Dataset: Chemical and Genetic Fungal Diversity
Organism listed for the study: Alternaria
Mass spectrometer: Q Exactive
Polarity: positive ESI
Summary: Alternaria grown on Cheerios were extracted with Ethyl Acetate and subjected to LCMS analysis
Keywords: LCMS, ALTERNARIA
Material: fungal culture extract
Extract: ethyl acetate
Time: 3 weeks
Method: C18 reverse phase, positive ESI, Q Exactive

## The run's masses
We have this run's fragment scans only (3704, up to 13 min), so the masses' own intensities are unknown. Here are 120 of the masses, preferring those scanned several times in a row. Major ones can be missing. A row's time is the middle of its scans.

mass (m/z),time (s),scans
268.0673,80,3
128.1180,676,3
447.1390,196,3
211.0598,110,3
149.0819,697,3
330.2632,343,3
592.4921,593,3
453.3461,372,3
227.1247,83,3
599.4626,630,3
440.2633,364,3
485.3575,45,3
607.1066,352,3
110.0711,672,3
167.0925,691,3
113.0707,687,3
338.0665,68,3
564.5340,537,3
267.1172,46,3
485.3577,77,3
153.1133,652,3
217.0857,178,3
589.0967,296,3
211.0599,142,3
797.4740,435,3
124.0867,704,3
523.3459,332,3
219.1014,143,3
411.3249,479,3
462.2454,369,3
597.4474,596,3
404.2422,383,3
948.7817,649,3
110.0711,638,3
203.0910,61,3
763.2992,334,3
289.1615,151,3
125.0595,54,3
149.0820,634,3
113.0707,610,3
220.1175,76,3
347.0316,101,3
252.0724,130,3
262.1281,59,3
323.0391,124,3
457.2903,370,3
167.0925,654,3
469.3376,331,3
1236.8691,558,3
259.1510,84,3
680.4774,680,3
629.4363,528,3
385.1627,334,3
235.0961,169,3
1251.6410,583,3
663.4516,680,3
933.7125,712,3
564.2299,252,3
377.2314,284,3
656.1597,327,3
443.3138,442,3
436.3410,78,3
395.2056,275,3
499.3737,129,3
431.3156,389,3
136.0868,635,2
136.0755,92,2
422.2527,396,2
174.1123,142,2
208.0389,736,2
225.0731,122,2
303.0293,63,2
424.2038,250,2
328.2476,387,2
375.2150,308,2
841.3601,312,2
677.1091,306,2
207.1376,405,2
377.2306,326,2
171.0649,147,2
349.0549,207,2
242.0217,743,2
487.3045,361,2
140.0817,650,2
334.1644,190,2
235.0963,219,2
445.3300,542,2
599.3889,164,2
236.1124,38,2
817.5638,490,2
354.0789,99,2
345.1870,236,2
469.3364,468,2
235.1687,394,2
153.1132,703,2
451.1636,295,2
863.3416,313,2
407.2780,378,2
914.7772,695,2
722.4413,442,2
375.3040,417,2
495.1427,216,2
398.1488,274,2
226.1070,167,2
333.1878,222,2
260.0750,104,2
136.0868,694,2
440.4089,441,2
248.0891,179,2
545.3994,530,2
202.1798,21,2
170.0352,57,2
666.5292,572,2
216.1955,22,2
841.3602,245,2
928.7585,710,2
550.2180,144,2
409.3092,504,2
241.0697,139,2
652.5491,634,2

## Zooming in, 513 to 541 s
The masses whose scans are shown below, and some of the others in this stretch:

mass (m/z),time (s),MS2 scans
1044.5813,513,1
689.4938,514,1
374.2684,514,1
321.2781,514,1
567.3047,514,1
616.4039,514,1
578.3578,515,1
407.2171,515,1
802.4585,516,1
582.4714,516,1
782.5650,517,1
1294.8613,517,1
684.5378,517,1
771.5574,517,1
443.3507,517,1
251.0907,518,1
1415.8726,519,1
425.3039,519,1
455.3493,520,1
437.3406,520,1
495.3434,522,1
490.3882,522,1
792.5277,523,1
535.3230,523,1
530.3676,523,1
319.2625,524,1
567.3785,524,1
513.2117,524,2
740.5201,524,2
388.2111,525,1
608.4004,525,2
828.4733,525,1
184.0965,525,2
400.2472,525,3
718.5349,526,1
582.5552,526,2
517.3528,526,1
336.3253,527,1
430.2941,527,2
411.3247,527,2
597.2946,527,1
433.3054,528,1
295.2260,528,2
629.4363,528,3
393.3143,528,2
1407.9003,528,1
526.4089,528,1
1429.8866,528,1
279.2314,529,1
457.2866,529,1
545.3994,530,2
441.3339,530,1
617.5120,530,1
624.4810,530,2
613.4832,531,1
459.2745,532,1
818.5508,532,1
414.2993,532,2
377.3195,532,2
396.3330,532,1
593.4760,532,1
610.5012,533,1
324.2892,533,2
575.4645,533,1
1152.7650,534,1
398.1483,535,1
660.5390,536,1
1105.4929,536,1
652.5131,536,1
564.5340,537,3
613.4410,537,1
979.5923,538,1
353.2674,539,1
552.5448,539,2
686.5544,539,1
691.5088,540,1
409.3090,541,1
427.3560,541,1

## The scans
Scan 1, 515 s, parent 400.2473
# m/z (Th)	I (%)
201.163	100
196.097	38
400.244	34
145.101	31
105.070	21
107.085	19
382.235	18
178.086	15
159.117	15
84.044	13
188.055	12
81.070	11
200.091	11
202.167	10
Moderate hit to Altersetin, CC=CC=CC1C=CC2CC(C)CCC2C1(C)C(O)=C1C(=O)C(C(C)O)N=C1O; C24H33NO4 as [M+H]+. The formula is firmer than the structure. Alternative with the same formula: CC=CC=CC1C=CC2CC(C)CCC2C1(C)C(=O)c1c(O)[nH]c(C(C)O)c1O.
Peaks: 81.070 C6H9+; 84.044 C4H6NO+; 105.070 C8H9+; 107.085 C8H11+; 145.101 C11H13+; 159.117 C12H15+; 178.086 C10H12NO2+; 196.097 C10H14NO3+; 201.163 C15H21+; 400.244 C24H34NO4+ (precursor)

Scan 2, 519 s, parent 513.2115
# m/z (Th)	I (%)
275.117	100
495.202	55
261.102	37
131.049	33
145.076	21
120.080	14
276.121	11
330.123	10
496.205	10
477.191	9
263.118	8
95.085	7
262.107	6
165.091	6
Likely formula C29H28N4O5 ([M+H]+, ion C29H29N4O5+).
Peaks: 95.085 C7H11+; 120.080 C8H10N+; 131.049 C9H7O+; 145.076 C9H9N2+; 165.091 C10H13O2+; 261.102 C17H13N2O+; 263.118 C17H15N2O+; 275.117 C18H15N2O+; 330.123 C20H16N3O2+; 477.191 C29H25N4O3+ (2 H2O lost); 495.202 C29H27N4O4+ (H2O lost)

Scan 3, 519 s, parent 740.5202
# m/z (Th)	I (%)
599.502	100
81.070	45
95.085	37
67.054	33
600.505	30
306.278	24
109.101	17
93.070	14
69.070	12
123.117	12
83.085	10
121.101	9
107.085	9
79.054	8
PE 36:4, C41H74NO8P, [M+H]+; phosphatidylethanolamine by its class-specific fragments.
Peaks: 67.054 C5H7+; 69.070 C5H9+; 79.054 C6H7+; 81.070 C6H9+; 83.085 C6H11+; 93.070 C7H9+; 95.085 C7H11+; 107.085 C8H11+; 109.101 C8H13+; 121.101 C9H13+; 123.117 C9H15+; 306.278 C20H36NO+; 599.502 C39H67O4+

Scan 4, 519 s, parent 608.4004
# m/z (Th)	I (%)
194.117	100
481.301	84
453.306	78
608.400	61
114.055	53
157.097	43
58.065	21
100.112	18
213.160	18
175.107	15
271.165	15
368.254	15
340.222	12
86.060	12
Likely formula C31H53N5O7 ([M+H]+, ion C31H54N5O7+). Class: Peptidomimetics.
Peaks: 58.065 C3H8N+; 86.060 C4H8NO+; 100.112 C6H14N+; 114.055 C5H8NO2+; 157.097 C7H13N2O2+; 175.107 C7H15N2O3+; 194.117 C11H16NO2+; 213.160 C11H21N2O2+; 271.165 C13H23N2O4+; 340.222 C17H30N3O4+; 368.254 C19H34N3O4+; 453.306 C23H41N4O5+; 481.301 C24H41N4O6+; 608.400 C31H54N5O7+ (precursor)
Ranked candidates for C31H53N5O7 [M+H]+: 7% CCC(C)C1NC(=O)C2CCCN2C(=O)C(C(C)CC)OC(=O)CCNC(=O)C(C)N(C)C(=O)C(C(C)CC)N(C)C1=O; 6% CCC(C)C1N=C(O)C2CCCN2C(=O)C(CC(C)C)OC(=O)CCN=C(O)C(C)N(C)C(=O)C(C(C)CC)N(C)C1=O; 87% something else

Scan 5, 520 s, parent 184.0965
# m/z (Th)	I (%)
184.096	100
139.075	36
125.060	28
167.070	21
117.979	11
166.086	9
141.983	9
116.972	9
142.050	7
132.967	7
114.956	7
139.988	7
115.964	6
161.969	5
Ion formula C9H14NO3+; adduct and structure open.
Peaks: 125.060 C7H9O2+ (C2H5NO lost); 139.075 C8H11O2+ (CH3NO lost); 142.050 C6H8NO3+ (C3H6 lost); 166.086 C9H12NO2+ (H2O lost); 167.070 C9H11O3+ (NH3 lost); 184.096 C9H14NO3+ (precursor)
Ranked candidates for C9H13NO3 [M+H]+: 10% 3-Aipta, CC(=O)C1=C(O)C(C(C)C)NC1=O; 90% something else

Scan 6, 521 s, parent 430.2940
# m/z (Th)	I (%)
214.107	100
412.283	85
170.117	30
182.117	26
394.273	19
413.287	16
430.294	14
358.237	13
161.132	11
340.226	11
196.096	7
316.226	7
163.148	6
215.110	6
Level 2: C26H39NO4 | [M+H]+ | CCC(C)c1c(O)c(C(=O)C2C3C(C)CC(C)CC3C=CC2C2(C)OC2C)c(O)n1C Regioisomers cannot be ruled out by MS2.
Peaks: 161.132 C12H17+; 163.148 C12H19+; 170.117 C9H16NO2+; 182.117 C10H16NO2+; 196.096 C10H14NO3+; 214.107 C10H16NO4+; 316.226 C20H30NO2+; 340.226 C22H30NO2+ (C4H10O2 lost); 358.237 C22H32NO3+ (C4H8O lost); 394.273 C26H36NO2+ (2 H2O lost); 412.283 C26H38NO3+ (H2O lost); 430.294 C26H40NO4+ (precursor)

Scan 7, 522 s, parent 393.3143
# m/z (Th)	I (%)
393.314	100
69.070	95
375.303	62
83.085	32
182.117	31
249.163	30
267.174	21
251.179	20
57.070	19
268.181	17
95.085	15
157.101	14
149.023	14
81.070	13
Ion formula C28H41O+; adduct and structure open. Class: Steroids and steroid derivatives.
Peaks: 57.070 C4H9+; 69.070 C5H9+; 81.070 C6H9+; 83.085 C6H11+; 95.085 C7H11+; 157.101 C12H13+; 249.163 C19H21+; 251.179 C19H23+; 267.174 C19H23O+; 268.181 C19H24O+•; 375.303 C28H39+ (H2O lost); 393.314 C28H41O+ (precursor)

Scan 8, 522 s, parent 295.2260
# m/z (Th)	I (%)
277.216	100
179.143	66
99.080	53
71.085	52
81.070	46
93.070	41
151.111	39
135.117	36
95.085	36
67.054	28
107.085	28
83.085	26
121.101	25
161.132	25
Likely formula C18H30O3 ([M+H]+, ion C18H31O3+).
Peaks: 67.054 C5H7+; 71.085 C5H11+; 81.070 C6H9+; 83.085 C6H11+; 93.070 C7H9+; 95.085 C7H11+; 99.080 C6H11O+; 107.085 C8H11+; 121.101 C9H13+; 135.117 C10H15+; 151.111 C10H15O+; 161.132 C12H17+; 179.143 C12H19O+; 277.216 C18H29O2+ (H2O lost)

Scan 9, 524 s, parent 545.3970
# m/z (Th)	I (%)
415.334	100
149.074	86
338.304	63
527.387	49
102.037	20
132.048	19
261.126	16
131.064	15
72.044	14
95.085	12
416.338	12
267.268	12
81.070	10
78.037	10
Likely formula C29H56N2O5S ([M+H]+, ion C29H57N2O5S+).
Peaks: 72.044 C3H6NO+; 78.037 C2H8NS+; 81.070 C6H9+; 95.085 C7H11+; 102.037 C4H8NS+; 131.064 C5H11N2S+; 132.048 C5H10NOS+; 149.074 C5H13N2OS+; 267.268 C18H35O+; 338.304 C21H40NO2+; 415.334 C23H47N2O2S+; 527.387 C29H55N2O4S+ (H2O lost)
Ranked candidates for C29H56N2O5S [M+H]+: 21% CCCCCCCCCCCCCCCCCC(=O)SCCNC(=O)CCNC(=O)C(O)C(C)(C)CO (in silico); 79% something else

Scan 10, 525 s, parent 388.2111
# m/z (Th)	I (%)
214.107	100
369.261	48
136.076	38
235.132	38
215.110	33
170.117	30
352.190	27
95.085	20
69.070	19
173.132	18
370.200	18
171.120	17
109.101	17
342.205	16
Likely formula C22H29NO5 ([M+H]+, ion C22H30NO5+).
Peaks: 69.070 C5H9+; 95.085 C7H11+; 109.101 C8H13+; 136.076 C8H10NO+; 170.117 C9H16NO2+; 173.132 C13H17+; 214.107 C10H16NO4+; 235.132 C14H19O3+; 342.205 C21H28NO3+ (CH2O2 lost); 352.190 C22H26NO3+ (2 H2O lost); 370.200 C22H28NO4+ (H2O lost)
Ranked candidates for C22H29NO5 [M+H]+: 13% CCC(C)CC(C)C=C(C)C(O)=C1C(=O)NC(C(O)c2ccc(O)cc2)C1=O (in silico); 87% something else

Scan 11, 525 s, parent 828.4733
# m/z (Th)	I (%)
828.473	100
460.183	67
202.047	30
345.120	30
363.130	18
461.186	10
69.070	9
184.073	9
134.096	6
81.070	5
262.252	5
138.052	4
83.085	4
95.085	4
Low-mass fragments fit 134.096 C9H12N+, 95.085 C7H11+, 83.085 C6H11+, 81.070 C6H9+, 69.070 C5H9+. No formula scored well. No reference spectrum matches.

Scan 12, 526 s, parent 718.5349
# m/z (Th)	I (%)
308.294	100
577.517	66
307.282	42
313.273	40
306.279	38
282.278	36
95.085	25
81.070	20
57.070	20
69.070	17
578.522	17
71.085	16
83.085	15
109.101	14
[M+H]+ of PE 34:1, C39H76NO8P (rule-based lipid annotation).
Peaks: 57.070 C4H9+; 69.070 C5H9+; 71.085 C5H11+; 81.070 C6H9+; 83.085 C6H11+; 95.085 C7H11+; 109.101 C8H13+; 282.278 C18H36NO+; 306.279 C20H36NO+; 308.294 C20H38NO+; 313.273 C19H37O3+; 577.517 C37H69O4+

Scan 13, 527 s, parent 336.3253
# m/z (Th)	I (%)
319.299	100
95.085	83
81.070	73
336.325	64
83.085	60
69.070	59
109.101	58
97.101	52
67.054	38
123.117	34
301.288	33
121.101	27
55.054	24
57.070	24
Likely formula C22H41NO ([M+H]+, ion C22H42NO+).
Peaks: 55.054 C4H7+; 57.070 C4H9+; 67.054 C5H7+; 69.070 C5H9+; 81.070 C6H9+; 83.085 C6H11+; 95.085 C7H11+; 97.101 C7H13+; 109.101 C8H13+; 121.101 C9H13+; 123.117 C9H15+; 301.288 C22H37+ (H2O + NH3 lost); 319.299 C22H39O+ (NH3 lost); 336.325 C22H42NO+ (precursor)

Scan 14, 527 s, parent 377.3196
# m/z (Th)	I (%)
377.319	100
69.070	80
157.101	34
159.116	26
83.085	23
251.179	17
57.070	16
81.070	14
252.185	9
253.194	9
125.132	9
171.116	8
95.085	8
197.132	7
Ion formula C28H41+; adduct and structure open.
Peaks: 57.070 C4H9+; 69.070 C5H9+; 81.070 C6H9+; 83.085 C6H11+; 95.085 C7H11+; 125.132 C9H17+; 157.101 C12H13+; 159.116 C12H15+; 171.116 C13H15+; 197.132 C15H17+; 251.179 C19H23+; 253.194 C19H25+; 377.319 C28H41+ (precursor)

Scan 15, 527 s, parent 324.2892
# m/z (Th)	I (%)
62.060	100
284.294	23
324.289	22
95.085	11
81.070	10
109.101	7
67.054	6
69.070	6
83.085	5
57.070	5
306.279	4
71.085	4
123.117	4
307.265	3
[M+H]+ of NAE 18:2, C20H37NO2.
Peaks: 57.070 C4H9+; 62.060 C2H8NO+; 67.054 C5H7+; 69.070 C5H9+; 81.070 C6H9+; 83.085 C6H11+; 95.085 C7H11+; 109.101 C8H13+; 306.279 C20H36NO+ (H2O lost); 324.289 C20H38NO2+ (precursor)

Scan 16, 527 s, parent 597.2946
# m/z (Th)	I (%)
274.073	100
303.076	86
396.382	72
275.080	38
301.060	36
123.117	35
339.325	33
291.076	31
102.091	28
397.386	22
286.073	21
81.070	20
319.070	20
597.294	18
Low-mass fragments fit 123.117 C9H15+, 102.091 C5H12NO+, 81.070 C6H9+. No formula scored well. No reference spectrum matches.

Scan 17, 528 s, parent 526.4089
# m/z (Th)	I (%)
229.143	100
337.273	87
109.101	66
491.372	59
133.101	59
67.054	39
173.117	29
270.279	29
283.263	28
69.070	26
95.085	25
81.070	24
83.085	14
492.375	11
Ion formula C30H56NO6+; adduct and structure open.
Peaks: 67.054 C5H7+; 69.070 C5H9+; 81.070 C6H9+; 83.085 C6H11+; 95.085 C7H11+; 109.101 C8H13+; 133.101 C10H13+; 173.117 C9H17O3+; 229.143 C12H21O4+; 270.279 C17H36NO+; 283.263 C18H35O2+; 337.273 C21H37O3+; 491.372 C30H51O5+ (H2O + NH3 lost)

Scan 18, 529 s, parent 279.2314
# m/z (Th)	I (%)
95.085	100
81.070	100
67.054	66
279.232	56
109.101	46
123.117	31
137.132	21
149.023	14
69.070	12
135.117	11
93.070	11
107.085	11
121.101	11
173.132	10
Ion formula C18H31O2+; adduct and structure open.
Peaks: 67.054 C5H7+; 69.070 C5H9+; 81.070 C6H9+; 93.070 C7H9+; 95.085 C7H11+; 107.085 C8H11+; 109.101 C8H13+; 121.101 C9H13+; 123.117 C9H15+; 135.117 C10H15+; 137.132 C10H17+; 279.232 C18H31O2+ (precursor)

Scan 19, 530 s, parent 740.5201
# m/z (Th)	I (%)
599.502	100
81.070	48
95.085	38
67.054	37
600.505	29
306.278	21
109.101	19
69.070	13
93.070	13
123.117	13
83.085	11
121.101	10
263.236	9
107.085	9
Fragments are those of a phosphatidylethanolamine. Mass fits PE 36:4, C41H74NO8P, as [M+H]+.
Peaks: 67.054 C5H7+; 69.070 C5H9+; 81.070 C6H9+; 83.085 C6H11+; 93.070 C7H9+; 95.085 C7H11+; 107.085 C8H11+; 109.101 C8H13+; 121.101 C9H13+; 123.117 C9H15+; 263.236 C18H31O+; 306.278 C20H36NO+; 599.502 C39H67O4+

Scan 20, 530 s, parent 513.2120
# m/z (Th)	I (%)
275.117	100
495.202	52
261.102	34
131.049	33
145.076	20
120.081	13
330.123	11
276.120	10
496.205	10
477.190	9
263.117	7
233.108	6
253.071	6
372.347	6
Likely formula C29H28N4O5 ([M+H]+, ion C29H29N4O5+). Class: Carboxylic acids and derivatives.
Peaks: 120.081 C8H10N+; 131.049 C9H7O+; 145.076 C9H9N2+; 233.108 C16H13N2+; 253.071 C13H9N4O2+; 261.102 C17H13N2O+; 263.117 C17H15N2O+; 275.117 C18H15N2O+; 330.123 C20H16N3O2+; 477.190 C29H25N4O3+ (2 H2O lost); 495.202 C29H27N4O4+ (H2O lost)

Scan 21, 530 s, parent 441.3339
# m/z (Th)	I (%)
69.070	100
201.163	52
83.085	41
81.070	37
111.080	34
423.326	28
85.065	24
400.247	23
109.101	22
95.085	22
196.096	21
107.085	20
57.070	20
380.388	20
Ion formula C29H45O3+; adduct and structure open.
Peaks: 57.070 C4H9+; 69.070 C5H9+; 81.070 C6H9+; 83.085 C6H11+; 85.065 C5H9O+; 95.085 C7H11+; 107.085 C8H11+; 109.101 C8H13+; 111.080 C7H11O+; 201.163 C15H21+; 423.326 C29H43O2+ (H2O lost)

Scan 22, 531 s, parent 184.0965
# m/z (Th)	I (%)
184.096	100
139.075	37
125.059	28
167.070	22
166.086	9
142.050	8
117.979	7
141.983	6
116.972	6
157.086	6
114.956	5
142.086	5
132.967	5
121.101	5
Ion formula C9H14NO3+; adduct and structure open.
Peaks: 125.059 C7H9O2+ (C2H5NO lost); 139.075 C8H11O2+ (CH3NO lost); 142.050 C6H8NO3+ (C3H6 lost); 142.086 C7H12NO2+ (C2H2O lost); 157.086 C8H13O3+ (HCN lost); 166.086 C9H12NO2+ (H2O lost); 167.070 C9H11O3+ (NH3 lost); 184.096 C9H14NO3+ (precursor)
Ranked candidates for C9H13NO3 [M+H]+: 10% 3-Aipta, CC(=O)C1=C(O)C(C(C)C)NC1=O; 90% something else

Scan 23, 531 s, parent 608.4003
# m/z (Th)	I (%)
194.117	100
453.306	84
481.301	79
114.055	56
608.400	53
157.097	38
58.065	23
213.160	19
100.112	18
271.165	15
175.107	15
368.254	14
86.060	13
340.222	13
Likely formula C31H53N5O7 ([M+H]+, ion C31H54N5O7+).
Peaks: 58.065 C3H8N+; 86.060 C4H8NO+; 100.112 C6H14N+; 114.055 C5H8NO2+; 157.097 C7H13N2O2+; 175.107 C7H15N2O3+; 194.117 C11H16NO2+; 213.160 C11H21N2O2+; 271.165 C13H23N2O4+; 340.222 C17H30N3O4+; 368.254 C19H34N3O4+; 453.306 C23H41N4O5+; 481.301 C24H41N4O6+; 608.400 C31H54N5O7+ (precursor)
Ranked candidates for C31H53N5O7 [M+H]+: 7% CCC(C)C1NC(=O)C2CCCN2C(=O)C(C(C)CC)OC(=O)CCNC(=O)C(C)N(C)C(=O)C(C(C)CC)N(C)C1=O; 6% CCC(C)C1N=C(O)C2CCCN2C(=O)C(CC(C)C)OC(=O)CCN=C(O)C(C)N(C)C(=O)C(C(C)CC)N(C)C1=O; 87% something else

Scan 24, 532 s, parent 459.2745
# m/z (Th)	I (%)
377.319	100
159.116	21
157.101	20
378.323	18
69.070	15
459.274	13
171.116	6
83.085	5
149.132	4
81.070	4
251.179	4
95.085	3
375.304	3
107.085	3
Low-mass fragments fit 171.116 C13H15+, 159.116 C12H15+, 157.101 C12H13+, 83.085 C6H11+, 69.070 C5H9+. No formula scored well. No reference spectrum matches.

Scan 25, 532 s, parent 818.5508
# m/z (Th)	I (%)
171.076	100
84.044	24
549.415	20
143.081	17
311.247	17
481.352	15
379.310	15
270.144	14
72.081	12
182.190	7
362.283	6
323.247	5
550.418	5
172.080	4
Low-mass fragments fit 171.076 C7H11N2O3+, 143.081 C6H11N2O2+, 84.044 C4H6NO+, 72.081 C4H10N+. No formula scored well. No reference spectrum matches.

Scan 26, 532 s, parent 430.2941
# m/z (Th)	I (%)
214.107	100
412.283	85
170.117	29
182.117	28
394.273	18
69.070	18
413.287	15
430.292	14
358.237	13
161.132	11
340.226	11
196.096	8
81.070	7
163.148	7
Level 2: C26H39NO4 | [M+H]+ | CCC(C)c1c(O)c(C(=O)C2C3C(C)CC(C)CC3C=CC2C2(C)OC2C)c(O)n1C.
Peaks: 69.070 C5H9+; 81.070 C6H9+; 161.132 C12H17+; 163.148 C12H19+; 170.117 C9H16NO2+; 182.117 C10H16NO2+; 196.096 C10H14NO3+; 214.107 C10H16NO4+; 340.226 C22H30NO2+ (C4H10O2 lost); 358.237 C22H32NO3+ (C4H8O lost); 394.273 C26H36NO2+ (2 H2O lost); 412.283 C26H38NO3+ (H2O lost); 430.292 C26H40NO4+ (precursor)

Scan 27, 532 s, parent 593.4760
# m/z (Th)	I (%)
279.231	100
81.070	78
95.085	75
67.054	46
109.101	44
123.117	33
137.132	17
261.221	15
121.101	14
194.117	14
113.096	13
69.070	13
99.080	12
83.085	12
Ion formula C36H65O6+; adduct and structure open.
Peaks: 67.054 C5H7+; 69.070 C5H9+; 81.070 C6H9+; 83.085 C6H11+; 95.085 C7H11+; 99.080 C6H11O+; 109.101 C8H13+; 113.096 C7H13O+; 121.101 C9H13+; 123.117 C9H15+; 137.132 C10H17+; 261.221 C18H29O+; 279.231 C18H31O2+

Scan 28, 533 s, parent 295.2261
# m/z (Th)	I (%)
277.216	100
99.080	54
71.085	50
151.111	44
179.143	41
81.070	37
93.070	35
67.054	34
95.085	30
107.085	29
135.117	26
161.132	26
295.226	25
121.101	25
Ion formula C18H31O3+; adduct and structure open. Possibly formed in the source.
Peaks: 67.054 C5H7+; 71.085 C5H11+; 81.070 C6H9+; 93.070 C7H9+; 95.085 C7H11+; 99.080 C6H11O+; 107.085 C8H11+; 121.101 C9H13+; 135.117 C10H15+; 151.111 C10H15O+; 161.132 C12H17+; 179.143 C12H19O+; 277.216 C18H29O2+ (H2O lost); 295.226 C18H31O3+ (precursor)

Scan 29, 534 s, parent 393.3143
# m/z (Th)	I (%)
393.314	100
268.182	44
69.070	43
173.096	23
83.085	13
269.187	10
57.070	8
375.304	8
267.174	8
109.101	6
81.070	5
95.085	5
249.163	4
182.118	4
Ion formula C28H41O+; adduct and structure open.
Peaks: 57.070 C4H9+; 69.070 C5H9+; 81.070 C6H9+; 83.085 C6H11+; 95.085 C7H11+; 109.101 C8H13+; 173.096 C12H13O+; 249.163 C19H21+; 267.174 C19H23O+; 268.182 C19H24O+•; 375.304 C28H39+ (H2O lost); 393.314 C28H41O+ (precursor)

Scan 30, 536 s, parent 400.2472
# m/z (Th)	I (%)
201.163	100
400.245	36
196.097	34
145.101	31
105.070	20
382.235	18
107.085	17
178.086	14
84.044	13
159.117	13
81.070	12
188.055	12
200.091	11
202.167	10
Level 2: Altersetin | C24H33NO4 | [M+H]+ | CC=CC=CC1C=CC2CC(C)CCC2C1(C)C(O)=C1C(=O)C(C(C)O)N=C1O Alternative with the same formula: CC=CC=CC1C=CC2CC(C)CCC2C1(C)C(=O)c1c(O)[nH]c(C(C)O)c1O.
Peaks: 81.070 C6H9+; 84.044 C4H6NO+; 105.070 C8H9+; 107.085 C8H11+; 145.101 C11H13+; 159.117 C12H15+; 178.086 C10H12NO2+; 196.097 C10H14NO3+; 201.163 C15H21+; 400.245 C24H34NO4+ (precursor)

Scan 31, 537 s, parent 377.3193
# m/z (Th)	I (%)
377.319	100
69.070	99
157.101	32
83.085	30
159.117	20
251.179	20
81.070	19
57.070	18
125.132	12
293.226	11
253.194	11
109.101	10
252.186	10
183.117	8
Ion formula C28H41+; adduct and structure open.
Peaks: 57.070 C4H9+; 69.070 C5H9+; 81.070 C6H9+; 83.085 C6H11+; 109.101 C8H13+; 125.132 C9H17+; 157.101 C12H13+; 159.117 C12H15+; 183.117 C14H15+; 251.179 C19H23+; 253.194 C19H25+; 293.226 C22H29+ (C6H12 lost); 377.319 C28H41+ (precursor)

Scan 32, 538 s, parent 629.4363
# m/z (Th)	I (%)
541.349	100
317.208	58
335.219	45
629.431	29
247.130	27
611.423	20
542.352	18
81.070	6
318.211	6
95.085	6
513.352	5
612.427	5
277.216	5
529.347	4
Ion formula probably C36H62NaO7+. This ion alone may not settle the call.
Peaks: 81.070 C6H9+; 95.085 C7H11+; 247.130 C13H20NaO3+; 277.216 C18H29O2+; 317.208 C18H30NaO3+; 335.219 C18H32NaO4+; 541.349 C31H50NaO6+ (C5H12O lost); 629.431 C36H62NaO7+ (precursor)

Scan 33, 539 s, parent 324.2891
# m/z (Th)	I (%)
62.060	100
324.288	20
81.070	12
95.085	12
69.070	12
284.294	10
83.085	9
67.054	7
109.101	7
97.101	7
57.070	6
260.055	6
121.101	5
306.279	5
A weak lead: NAE 18:2, C20H37NO2, [M+H]+.
Peaks: 57.070 C4H9+; 62.060 C2H8NO+; 67.054 C5H7+; 69.070 C5H9+; 81.070 C6H9+; 83.085 C6H11+; 95.085 C7H11+; 97.101 C7H13+; 109.101 C8H13+; 121.101 C9H13+; 306.279 C20H36NO+ (H2O lost); 324.288 C20H38NO2+ (precursor)

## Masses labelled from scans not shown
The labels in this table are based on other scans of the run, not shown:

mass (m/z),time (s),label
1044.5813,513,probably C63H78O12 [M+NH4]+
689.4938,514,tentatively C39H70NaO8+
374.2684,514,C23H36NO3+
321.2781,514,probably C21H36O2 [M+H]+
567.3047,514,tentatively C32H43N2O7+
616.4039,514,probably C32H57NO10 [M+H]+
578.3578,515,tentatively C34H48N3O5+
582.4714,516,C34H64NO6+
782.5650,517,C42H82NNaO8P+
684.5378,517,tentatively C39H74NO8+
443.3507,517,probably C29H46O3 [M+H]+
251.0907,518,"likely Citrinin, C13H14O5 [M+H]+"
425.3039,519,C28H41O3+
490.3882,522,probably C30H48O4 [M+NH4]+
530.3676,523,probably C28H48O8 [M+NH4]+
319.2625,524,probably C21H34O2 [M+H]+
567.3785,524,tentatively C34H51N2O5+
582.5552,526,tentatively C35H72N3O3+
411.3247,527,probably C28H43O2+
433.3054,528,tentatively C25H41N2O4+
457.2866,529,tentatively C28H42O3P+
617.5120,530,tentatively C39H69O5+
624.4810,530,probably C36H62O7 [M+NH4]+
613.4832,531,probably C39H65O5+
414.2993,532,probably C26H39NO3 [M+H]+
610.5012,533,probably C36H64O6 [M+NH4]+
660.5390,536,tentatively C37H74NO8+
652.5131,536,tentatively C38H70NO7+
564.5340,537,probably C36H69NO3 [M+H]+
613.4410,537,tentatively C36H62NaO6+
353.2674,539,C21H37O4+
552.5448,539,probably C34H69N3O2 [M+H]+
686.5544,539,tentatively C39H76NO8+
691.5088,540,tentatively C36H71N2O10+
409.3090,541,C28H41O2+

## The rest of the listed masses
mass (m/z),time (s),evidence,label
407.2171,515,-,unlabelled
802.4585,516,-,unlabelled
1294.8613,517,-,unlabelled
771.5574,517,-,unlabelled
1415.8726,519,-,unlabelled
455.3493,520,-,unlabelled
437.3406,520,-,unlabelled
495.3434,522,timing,probably [M+Na]+ of the molecule that gives 490.3882 (C30H48O4)
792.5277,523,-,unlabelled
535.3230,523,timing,probably [M+Na]+ of the molecule that gives 530.3676 (C28H48O8)
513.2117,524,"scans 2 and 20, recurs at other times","probably C29H28N4O5 [M+H]+ (perhaps background, or a peak's tail)"
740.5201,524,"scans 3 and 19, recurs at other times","PE 36:4, C41H74NO8P [M+H]+ (perhaps background, or a peak's tail)"
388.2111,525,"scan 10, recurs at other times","probably C22H29NO5 [M+H]+ (perhaps background, or a peak's tail)"
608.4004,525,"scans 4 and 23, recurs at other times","probably C31H53N5O7 [M+H]+ (perhaps background, or a peak's tail)"
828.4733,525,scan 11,unlabelled
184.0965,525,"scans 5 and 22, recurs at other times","C9H14NO3+ (perhaps background, or a peak's tail)"
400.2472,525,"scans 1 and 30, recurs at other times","putatively Altersetin or an isomer, C24H33NO4 [M+H]+ (perhaps background, or a peak's tail)"
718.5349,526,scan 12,"PE 34:1, C39H76NO8P [M+H]+"
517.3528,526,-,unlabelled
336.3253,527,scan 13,probably C22H41NO [M+H]+
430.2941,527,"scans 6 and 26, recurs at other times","putatively CCC(C)c1c(O)c(C(=O)C2C3C(C)CC(C)CC3C=CC2C2(C)OC2C)c(O)n1C, C26H39NO4 [M+H]+ (perhaps background, or a peak's tail)"
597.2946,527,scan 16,unlabelled
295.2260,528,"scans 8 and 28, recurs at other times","probably C18H30O3 [M+H]+ (perhaps background, or a peak's tail)"
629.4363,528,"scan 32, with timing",probably [M+Na]+ of the molecule that gives 624.4810 (C36H62O7)
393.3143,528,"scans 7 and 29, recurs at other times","C28H41O+ (perhaps background, or a peak's tail)"
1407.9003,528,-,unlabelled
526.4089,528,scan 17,C30H56NO6+
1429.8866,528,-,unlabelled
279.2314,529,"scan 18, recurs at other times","C18H31O2+ (perhaps background, or a peak's tail)"
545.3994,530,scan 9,probably C29H56N2O5S [M+H]+
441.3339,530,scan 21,C29H45O3+
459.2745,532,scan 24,unlabelled
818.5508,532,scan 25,unlabelled
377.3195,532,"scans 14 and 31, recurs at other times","C28H41+ (perhaps background, or a peak's tail)"
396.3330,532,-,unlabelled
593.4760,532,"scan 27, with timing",probably [M+H]+ of the molecule that gives 610.5012 (C36H64O6)
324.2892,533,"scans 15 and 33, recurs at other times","NAE 18:2, C20H37NO2 [M+H]+ (perhaps background, or a peak's tail)"
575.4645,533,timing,probably [M+H-H2O]+ of the molecule that gives 610.5012 (C36H64O6)
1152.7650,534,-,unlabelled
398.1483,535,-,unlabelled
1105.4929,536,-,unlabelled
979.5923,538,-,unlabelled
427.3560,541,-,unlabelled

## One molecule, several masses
- At 522 s, 2 masses probably come from one molecule, C30H48O4: 490.3882 [M+NH4]+ and 495.3434 [M+Na]+.
- At 523 s, 2 masses probably come from one molecule, C28H48O8: 530.3676 [M+NH4]+ and 535.3230 [M+Na]+.
- At 530 s, 2 masses probably come from one molecule, C36H62O7: 624.4810 [M+NH4]+ and 629.4363 [M+Na]+.
- At 533 s, 3 masses probably come from one molecule, C36H64O6: 610.5012 [M+NH4]+, 593.4760 [M+H]+ and 575.4645 [M+H-H2O]+.